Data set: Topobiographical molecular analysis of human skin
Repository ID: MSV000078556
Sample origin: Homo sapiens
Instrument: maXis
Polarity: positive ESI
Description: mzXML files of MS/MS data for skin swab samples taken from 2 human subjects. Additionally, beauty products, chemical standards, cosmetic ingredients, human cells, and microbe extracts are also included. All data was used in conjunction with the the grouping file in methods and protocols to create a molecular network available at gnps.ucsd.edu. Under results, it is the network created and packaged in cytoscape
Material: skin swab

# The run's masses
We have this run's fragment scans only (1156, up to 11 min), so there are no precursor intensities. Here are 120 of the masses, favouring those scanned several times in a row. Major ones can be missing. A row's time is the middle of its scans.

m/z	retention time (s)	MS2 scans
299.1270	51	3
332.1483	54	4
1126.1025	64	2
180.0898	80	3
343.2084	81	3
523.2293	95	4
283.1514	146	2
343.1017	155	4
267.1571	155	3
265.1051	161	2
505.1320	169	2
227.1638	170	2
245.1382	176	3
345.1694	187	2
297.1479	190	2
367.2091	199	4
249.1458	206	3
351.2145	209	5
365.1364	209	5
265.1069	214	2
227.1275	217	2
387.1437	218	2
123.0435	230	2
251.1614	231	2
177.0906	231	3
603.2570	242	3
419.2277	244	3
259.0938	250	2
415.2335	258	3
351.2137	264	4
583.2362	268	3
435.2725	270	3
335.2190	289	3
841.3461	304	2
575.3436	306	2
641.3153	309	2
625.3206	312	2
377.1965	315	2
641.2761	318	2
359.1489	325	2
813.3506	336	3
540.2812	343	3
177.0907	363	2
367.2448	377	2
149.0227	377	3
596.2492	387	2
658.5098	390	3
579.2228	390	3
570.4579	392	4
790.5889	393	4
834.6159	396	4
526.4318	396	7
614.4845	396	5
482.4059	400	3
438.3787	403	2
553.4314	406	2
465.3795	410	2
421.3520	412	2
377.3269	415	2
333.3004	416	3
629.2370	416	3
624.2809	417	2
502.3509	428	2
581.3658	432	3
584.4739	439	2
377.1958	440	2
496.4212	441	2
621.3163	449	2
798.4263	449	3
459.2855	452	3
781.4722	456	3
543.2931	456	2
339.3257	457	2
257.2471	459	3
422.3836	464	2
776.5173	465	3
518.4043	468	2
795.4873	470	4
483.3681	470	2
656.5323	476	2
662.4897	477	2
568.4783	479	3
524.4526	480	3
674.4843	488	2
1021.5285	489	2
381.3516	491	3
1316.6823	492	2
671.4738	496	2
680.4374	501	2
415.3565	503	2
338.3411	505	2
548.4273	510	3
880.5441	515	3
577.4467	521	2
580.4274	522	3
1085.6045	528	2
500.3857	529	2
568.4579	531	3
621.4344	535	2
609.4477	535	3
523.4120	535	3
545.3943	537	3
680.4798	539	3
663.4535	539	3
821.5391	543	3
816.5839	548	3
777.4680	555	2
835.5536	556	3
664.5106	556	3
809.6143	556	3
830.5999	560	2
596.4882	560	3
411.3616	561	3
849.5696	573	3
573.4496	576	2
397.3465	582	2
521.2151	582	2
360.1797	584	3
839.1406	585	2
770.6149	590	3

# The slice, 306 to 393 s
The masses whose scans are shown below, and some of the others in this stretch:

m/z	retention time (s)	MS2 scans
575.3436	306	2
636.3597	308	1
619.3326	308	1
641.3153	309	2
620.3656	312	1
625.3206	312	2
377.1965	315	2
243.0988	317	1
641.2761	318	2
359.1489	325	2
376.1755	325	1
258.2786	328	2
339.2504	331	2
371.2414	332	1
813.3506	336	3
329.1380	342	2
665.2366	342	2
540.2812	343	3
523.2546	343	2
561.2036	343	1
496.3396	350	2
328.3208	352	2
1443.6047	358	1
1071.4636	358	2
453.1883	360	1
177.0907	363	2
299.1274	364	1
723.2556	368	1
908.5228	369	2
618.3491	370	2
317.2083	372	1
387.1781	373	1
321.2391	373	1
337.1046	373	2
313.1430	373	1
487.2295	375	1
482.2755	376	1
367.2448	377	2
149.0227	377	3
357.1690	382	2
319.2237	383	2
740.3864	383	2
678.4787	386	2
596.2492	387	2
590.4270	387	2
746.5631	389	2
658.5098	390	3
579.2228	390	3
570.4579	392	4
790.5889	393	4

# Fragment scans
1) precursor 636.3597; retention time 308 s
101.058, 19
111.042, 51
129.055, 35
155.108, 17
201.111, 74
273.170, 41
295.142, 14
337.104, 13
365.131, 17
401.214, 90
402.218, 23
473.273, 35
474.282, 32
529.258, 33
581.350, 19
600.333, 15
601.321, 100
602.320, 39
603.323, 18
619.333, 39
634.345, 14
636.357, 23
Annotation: Composition C30H54NO13+; not identified further.
Fragment ions: 636.357 C30H54NO13+ precursor; 619.333 C30H51O13+ (NH3 lost); 602.320 C29H48NO12+; 601.321 C30H49O12+ (H2O + NH3 lost); 600.333 C30H50NO11+ (2 H2O lost); 581.350 C28H53O12+ (C2HNO lost); 474.282 C27H40NO6+; 473.273 C24H41O9+ (C6H13NO4 lost); 401.214 C20H33O8+; 337.104 C20H17O5+; 273.170 C14H25O5+; 201.111 C10H17O4+; 129.055 C6H9O3+; 111.042 C6H7O2+; 101.058 C5H9O2+

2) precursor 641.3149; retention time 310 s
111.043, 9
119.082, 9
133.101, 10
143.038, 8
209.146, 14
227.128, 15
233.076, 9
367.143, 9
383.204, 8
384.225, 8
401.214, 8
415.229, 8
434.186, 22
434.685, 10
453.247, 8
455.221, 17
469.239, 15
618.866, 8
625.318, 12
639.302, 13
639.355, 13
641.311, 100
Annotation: C30H50NaO13+; most likely C30H50O13 as [M+Na]+. No structure assigned. Another ion of the same compound would help confirm this.
Fragment ions: 641.311 C30H50NaO13+ precursor; 233.076 C11H14NaO4+; 227.128 C12H19O4+; 133.101 C10H13+; 111.043 C6H7O2+

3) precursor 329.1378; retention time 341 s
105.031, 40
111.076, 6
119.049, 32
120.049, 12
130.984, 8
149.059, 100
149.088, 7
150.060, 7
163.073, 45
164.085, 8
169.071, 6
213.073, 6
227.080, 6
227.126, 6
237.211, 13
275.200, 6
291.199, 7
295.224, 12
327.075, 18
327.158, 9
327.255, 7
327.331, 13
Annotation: C19H21O5+; most likely C19H20O5 as [M+H]+. No structure assigned.
Fragment ions: 213.073 C10H13O5+ (C9H8 lost); 163.073 C10H11O2+ (C9H10O3 lost); 149.059 C9H9O2+ (C10H12O3 lost); 119.049 C8H7O+; 105.031 C7H5O+

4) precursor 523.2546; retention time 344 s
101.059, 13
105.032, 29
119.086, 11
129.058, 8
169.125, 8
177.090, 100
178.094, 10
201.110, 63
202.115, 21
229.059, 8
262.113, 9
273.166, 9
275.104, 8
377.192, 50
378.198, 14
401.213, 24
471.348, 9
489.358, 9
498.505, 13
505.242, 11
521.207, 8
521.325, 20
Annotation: Best ion formula, uncertain: C27H39O10+. A better scan would help confirm this.
Fragment ions: 505.242 C27H37O9+ (H2O lost); 401.213 C20H33O8+ (C7H6O2 lost); 377.192 C21H29O6+ (C6H10O4 lost); 275.104 C19H15O2+; 273.166 C14H25O5+; 201.110 C10H17O4+; 177.090 C11H13O2+; 119.086 C9H11+; 105.032 C7H5O+; 101.059 C5H9O2+

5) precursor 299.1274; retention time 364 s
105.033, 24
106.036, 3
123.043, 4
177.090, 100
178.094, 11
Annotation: C18H19O4+; most likely C18H18O4 as [M+H]+. No structure assigned.
Chance of each structure for C18H18O4 [M+H]+: 17% 4-benzoyloxybutyl benzoate, O=C(OCCCCOC(=O)c1ccccc1)c1ccccc1; 8% 3-benzoyloxybutyl benzoate, CC(CCOC(=O)c1ccccc1)OC(=O)c1ccccc1; 75% something else
Fragment ions: 177.090 C11H13O2+ (C7H6O2 lost); 123.043 C7H7O2+ (C11H12O2 lost); 105.033 C7H5O+ (C11H14O3 lost)

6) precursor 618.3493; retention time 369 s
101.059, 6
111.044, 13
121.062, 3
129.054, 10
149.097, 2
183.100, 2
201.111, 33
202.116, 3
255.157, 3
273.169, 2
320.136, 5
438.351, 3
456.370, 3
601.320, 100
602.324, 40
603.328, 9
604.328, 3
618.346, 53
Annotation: Tentatively (AA-BD)3 cyclic, O=C1CCCCC(=O)OCCCCOC(=O)CCCCC(=O)OCCCCOC(=O)CCCCC(=O)OCCCCO1 (C30H48O12, [M+NH4]+).
Chance of each structure for C30H48O12 [M+NH4]+: 61% (AA-BD)3 cyclic, O=C1CCCCC(=O)OCCCCOC(=O)CCCCC(=O)OCCCCOC(=O)CCCCC(=O)OCCCCO1; 4% CCC1CC(=O)OC(CC)CC(=O)OC(CC)CC(=O)OC(CC)CC(=O)OC(CC)CC(=O)OC(CC)CC(=O)O1; 35% something else
Fragment ions: 618.346 C30H52NO12+ precursor; 601.320 C30H49O12+ (NH3 lost); 320.136 C13H22NO8+; 201.111 C10H17O4+; 129.054 C6H9O3+; 111.044 C6H7O2+; 101.059 C5H9O2+

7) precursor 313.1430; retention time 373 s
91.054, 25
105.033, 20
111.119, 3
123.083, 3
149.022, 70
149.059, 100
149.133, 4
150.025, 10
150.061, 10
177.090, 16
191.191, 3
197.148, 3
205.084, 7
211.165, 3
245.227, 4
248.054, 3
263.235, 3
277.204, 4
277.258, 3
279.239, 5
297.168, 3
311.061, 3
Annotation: C19H21O4+; most likely C19H20O4 as [M+H]+. No structure assigned.
Chance of each structure for C19H20O4 [M+H]+: 18% Neopentyl glycol dibenzoate, CC(C)(COC(=O)c1ccccc1)COC(=O)c1ccccc1; 9% Benzyl butyl phthalate, CCCCOC(=O)c1ccccc1C(=O)OCc1ccccc1; 73% something else
Fragment ions: 205.084 C12H13O3+ (C7H8O lost); 177.090 C11H13O2+ (C8H8O2 lost); 149.133 C11H17+ (C8H4O4 lost); 149.059 C9H9O2+ (C10H12O2 lost); 149.022 C8H5O3+ (C11H16O lost); 105.033 C7H5O+; 91.054 C7H7+

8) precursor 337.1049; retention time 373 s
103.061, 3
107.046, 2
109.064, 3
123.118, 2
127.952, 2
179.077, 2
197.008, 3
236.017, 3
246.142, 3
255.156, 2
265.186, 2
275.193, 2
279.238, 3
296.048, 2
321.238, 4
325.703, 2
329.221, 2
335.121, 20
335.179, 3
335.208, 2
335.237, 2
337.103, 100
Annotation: Composition C18H18NaO5+; not identified further. Another ion of the same compound would help confirm this.

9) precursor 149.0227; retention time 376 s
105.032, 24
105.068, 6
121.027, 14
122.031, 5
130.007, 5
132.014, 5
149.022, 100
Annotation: Best ion formula, uncertain: C8H5O3+. A better scan would help confirm this.
Fragment ions: 149.022 C8H5O3+ precursor; 121.027 C7H5O2+ (CO lost); 105.032 C7H5O+ (CO2 lost)

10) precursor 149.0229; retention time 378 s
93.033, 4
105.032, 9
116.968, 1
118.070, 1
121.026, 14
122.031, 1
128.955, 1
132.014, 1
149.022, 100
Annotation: Composition C8H5O3+; not identified further. A better scan would help confirm this.
Fragment ions: 149.022 C8H5O3+ precursor; 121.026 C7H5O2+ (CO lost); 105.032 C7H5O+ (CO2 lost); 93.033 C6H5O+ (C2O2 lost)

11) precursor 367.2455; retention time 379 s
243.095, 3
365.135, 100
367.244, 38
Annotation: Composition C19H36NaO5+; not identified further. Another ion of the same compound would help confirm this. Much of the strong signal is not assigned to this ion.

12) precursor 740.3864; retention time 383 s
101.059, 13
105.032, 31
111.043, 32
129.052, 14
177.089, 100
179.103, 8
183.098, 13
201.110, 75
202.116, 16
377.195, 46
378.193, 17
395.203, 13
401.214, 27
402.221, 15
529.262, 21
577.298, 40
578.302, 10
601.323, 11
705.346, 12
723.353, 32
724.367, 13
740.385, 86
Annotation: C37H58NO14+; most likely C37H54O14 as [M+NH4]+. No structure assigned.
Fragment ions: 740.385 C37H58NO14+ precursor; 723.353 C37H55O14+ (NH3 lost); 705.346 C37H53O13+ (H2O + NH3 lost); 601.323 C30H49O12+ (C7H9NO2 lost); 577.298 C31H45O10+ (C6H13NO4 lost); 529.262 C26H41O11+; 395.203 C21H31O7+; 378.193 C20H28NO6+; 377.195 C21H29O6+; 201.110 C10H17O4+; 177.089 C11H13O2+; 129.052 C6H9O3+; 111.043 C6H7O2+; 105.032 C7H5O+; 101.059 C5H9O2+

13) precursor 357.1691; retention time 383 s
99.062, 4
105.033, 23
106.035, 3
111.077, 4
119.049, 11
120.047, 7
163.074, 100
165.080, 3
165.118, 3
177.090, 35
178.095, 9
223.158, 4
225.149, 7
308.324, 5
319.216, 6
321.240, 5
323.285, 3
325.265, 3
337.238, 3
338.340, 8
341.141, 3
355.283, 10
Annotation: Best ion formula, uncertain: C21H25O5+. A better scan would help confirm this.
Fragment ions: 225.149 C13H21O3+ (C8H4O2 lost); 177.090 C11H13O2+ (C10H12O3 lost); 163.074 C10H11O2+ (C11H14O3 lost); 119.049 C8H7O+; 105.033 C7H5O+

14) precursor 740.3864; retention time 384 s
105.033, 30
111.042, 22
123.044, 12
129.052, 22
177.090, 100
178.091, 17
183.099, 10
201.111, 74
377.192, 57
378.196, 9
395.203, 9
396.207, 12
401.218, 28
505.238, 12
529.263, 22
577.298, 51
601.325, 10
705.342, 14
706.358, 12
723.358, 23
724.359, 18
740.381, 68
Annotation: Composition C37H58NO14+; not identified further.
Fragment ions: 740.381 C37H58NO14+ precursor; 723.358 C37H55O14+ (NH3 lost); 705.342 C37H53O13+ (H2O + NH3 lost); 577.298 C31H45O10+ (C6H13NO4 lost); 529.263 C26H41O11+; 505.238 C27H37O9+; 201.111 C10H17O4+; 183.099 C10H15O3+; 177.090 C11H13O2+; 123.044 C7H7O2+; 111.042 C6H7O2+; 105.033 C7H5O+

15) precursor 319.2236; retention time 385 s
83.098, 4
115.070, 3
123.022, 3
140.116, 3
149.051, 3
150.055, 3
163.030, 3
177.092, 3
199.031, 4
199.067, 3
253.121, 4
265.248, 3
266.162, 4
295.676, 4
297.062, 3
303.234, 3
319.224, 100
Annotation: Best ion formula, uncertain: C18H32NaO3+. Another ion of the same compound would help confirm this.

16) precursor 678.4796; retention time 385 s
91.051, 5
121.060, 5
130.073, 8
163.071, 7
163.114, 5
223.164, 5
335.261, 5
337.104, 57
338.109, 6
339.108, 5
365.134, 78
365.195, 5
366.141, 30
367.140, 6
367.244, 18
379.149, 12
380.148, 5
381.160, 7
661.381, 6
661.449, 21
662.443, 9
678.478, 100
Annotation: Best ion formula, uncertain: C35H68NO11+. A better scan would help confirm this.

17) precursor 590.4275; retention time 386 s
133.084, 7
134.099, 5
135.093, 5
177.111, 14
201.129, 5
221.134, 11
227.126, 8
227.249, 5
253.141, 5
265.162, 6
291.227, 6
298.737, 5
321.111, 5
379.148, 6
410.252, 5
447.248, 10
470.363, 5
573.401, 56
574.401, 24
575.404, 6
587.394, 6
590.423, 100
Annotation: C31H60NO9+; most likely C31H56O9 as [M+NH4]+. No structure assigned. A better scan would help confirm this.
Chance of each structure for C31H56O9 [M+NH4]+: 42% CCCCCCCCCc1ccc(OCCOCCOCCOCCOCCOCCOCCOCCO)cc1; 3% CCCCCCC(C)(C)c1ccc(OCCOCCOCCOCCOCCOCCOCCOCCO)cc1; 55% something else
Fragment ions: 590.423 C31H60NO9+ precursor; 573.401 C31H57O9+ (NH3 lost); 470.363 C30H48NO3+; 291.227 C19H31O2+; 265.162 C12H25O6+; 253.141 C14H21O4+; 227.126 C12H19O4+

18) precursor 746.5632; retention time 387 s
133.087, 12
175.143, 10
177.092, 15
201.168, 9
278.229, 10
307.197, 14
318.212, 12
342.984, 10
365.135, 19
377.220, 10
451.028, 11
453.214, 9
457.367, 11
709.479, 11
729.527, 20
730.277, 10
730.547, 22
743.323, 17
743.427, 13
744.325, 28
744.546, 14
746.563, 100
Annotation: Best ion formula, uncertain: C37H80NO13+. A better scan would help confirm this.

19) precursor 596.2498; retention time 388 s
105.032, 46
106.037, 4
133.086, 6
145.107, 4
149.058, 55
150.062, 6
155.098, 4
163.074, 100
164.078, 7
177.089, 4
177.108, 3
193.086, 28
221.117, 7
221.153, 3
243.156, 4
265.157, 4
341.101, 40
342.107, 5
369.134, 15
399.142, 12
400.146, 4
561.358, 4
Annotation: C32H38NO10+; most likely C32H34O10 as [M+NH4]+. No structure assigned.
Fragment ions: 399.142 C22H23O7+ (C10H15NO3 lost); 341.101 C19H17O6+; 221.117 C13H17O3+; 193.086 C11H13O3+; 163.074 C10H11O2+; 149.058 C9H9O2+; 133.086 C6H13O3+; 105.032 C7H5O+

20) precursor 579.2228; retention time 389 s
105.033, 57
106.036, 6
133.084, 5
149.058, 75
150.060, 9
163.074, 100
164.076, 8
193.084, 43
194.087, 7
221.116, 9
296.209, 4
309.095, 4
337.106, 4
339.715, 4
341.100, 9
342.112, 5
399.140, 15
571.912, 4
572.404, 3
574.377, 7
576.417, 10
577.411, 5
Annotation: Elutes with scan 19, and together they fit one molecule, C32H34O10, as [M+NH4]+ there and [M+H]+ here. So this ion is probably C32H35O10+.
Fragment ions: 341.100 C19H17O6+; 221.116 C13H17O3+; 193.084 C11H13O3+; 163.074 C10H11O2+; 149.058 C9H9O2+; 133.084 C6H13O3+; 105.033 C7H5O+

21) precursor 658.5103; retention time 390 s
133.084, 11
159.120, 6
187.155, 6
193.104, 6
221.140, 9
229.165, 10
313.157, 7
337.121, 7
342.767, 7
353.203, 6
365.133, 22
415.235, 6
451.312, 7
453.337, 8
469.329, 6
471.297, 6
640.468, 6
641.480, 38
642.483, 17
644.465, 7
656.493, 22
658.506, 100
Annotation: Best ion formula, uncertain: C33H72NO11+. A better scan would help confirm this.

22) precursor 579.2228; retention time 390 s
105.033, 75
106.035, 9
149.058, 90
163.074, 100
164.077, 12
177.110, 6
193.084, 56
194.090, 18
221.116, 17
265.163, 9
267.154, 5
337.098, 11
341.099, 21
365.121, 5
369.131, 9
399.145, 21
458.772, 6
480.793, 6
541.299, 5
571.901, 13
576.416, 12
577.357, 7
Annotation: Appears at about the same time as scan 19, and the two masses fit one molecule, C32H34O10, as [M+NH4]+ there and [M+H]+ here. That would make the ion C32H35O10+.
Fragment ions: 399.145 C22H23O7+ (C10H12O3 lost); 369.131 C21H21O6+; 365.121 C18H21O8+; 341.099 C19H17O6+; 265.163 C12H25O6+; 221.116 C13H17O3+; 193.084 C11H13O3+; 177.110 C8H17O4+; 163.074 C10H11O2+; 149.058 C9H9O2+; 105.033 C7H5O+

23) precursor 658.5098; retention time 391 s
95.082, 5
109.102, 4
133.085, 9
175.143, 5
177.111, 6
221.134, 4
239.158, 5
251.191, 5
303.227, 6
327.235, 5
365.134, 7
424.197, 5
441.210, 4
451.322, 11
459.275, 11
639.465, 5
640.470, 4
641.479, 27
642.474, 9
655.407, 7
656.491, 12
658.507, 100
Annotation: Composition C33H72NO11+; not identified further. Class: Organooxygen compounds. A better scan would help confirm this.
Fragment ions: 658.507 C33H72NO11+ precursor; 642.474 C32H68NO11+ (CH4 lost); 641.479 C33H69O11+ (NH3 lost); 459.275 C20H43O11+ (C13H29N lost); 303.227 C20H31O2+; 177.111 C8H17O4+; 133.085 C6H13O3+; 109.102 C8H13+

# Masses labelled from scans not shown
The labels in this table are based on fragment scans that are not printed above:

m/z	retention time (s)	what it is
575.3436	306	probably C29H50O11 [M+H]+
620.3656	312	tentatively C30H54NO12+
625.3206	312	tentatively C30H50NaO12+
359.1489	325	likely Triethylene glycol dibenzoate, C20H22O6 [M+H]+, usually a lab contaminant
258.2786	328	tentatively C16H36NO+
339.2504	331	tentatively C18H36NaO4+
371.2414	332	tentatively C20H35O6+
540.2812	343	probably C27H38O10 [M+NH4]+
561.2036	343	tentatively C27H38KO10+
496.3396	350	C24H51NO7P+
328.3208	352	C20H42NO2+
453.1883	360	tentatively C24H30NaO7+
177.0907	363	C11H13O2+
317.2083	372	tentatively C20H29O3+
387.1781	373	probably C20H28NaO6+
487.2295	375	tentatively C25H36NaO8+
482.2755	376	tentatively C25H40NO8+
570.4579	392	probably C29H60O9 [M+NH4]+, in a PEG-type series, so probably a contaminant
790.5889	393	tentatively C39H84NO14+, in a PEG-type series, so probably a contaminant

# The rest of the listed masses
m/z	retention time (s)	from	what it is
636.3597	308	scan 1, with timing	probably [M+NH4]+ of the molecule that gives 641.3153 (C30H50O13)
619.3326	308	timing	probably [M+H]+ of the molecule that gives 641.3153 (C30H50O13)
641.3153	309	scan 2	probably C30H50O13 [M+Na]+
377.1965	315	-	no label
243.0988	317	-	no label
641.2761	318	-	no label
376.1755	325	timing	probably [M+NH4]+ of the molecule that gives 359.1489 (likely Triethylene glycol dibenzoate), usually a lab contaminant
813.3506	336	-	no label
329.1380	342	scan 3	probably C19H20O5 [M+H]+
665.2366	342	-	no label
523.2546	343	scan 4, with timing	probably [M+H]+ of the molecule that gives 540.2812 (C27H38O10)
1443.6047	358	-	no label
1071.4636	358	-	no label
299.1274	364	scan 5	probably C18H18O4 [M+H]+
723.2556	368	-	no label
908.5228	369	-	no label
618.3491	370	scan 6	tentatively (AA-BD)3 cyclic, C30H48O12 [M+NH4]+, usually a lab contaminant
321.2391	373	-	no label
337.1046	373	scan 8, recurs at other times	probably C18H18NaO5+ (perhaps background, or a peak's tail)
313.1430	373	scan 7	probably C19H20O4 [M+H]+
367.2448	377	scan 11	probably C19H36NaO5+ (the spectrum may be mixed)
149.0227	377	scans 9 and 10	tentatively C8H5O3+
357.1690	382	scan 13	tentatively C21H25O5+
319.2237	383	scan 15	tentatively C18H32NaO3+
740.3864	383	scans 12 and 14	probably C37H54O14 [M+NH4]+
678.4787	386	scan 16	tentatively C35H68NO11+
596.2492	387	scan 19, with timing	probably [M+NH4]+ of the molecule that gives 579.2228 (C32H34O10)
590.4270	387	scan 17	probably C31H56O9 [M+NH4]+
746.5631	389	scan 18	tentatively C37H80NO13+, in a PEG-type series, so probably a contaminant
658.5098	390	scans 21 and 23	tentatively C33H72NO11+, in a PEG-type series, so probably a contaminant
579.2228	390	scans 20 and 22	probably C32H34O10 [M+H]+

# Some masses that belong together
- At 309 s, 3 masses probably come from one molecule, C30H50O13: 641.3153 [M+Na]+, 619.3326 [M+H]+ and 636.3597 [M+NH4]+.
- At 325 s, 2 masses probably come from one molecule, likely Triethylene glycol dibenzoate (C20H22O6), usually a lab contaminant: 359.1489 [M+H]+ and 376.1755 [M+NH4]+.
- At 343 s, 2 masses probably come from one molecule, C27H38O10: 540.2812 [M+NH4]+ and 523.2546 [M+H]+.
- At 390 s, 2 masses probably come from one molecule, C32H34O10: 579.2228 [M+H]+ and 596.2492 [M+NH4]+.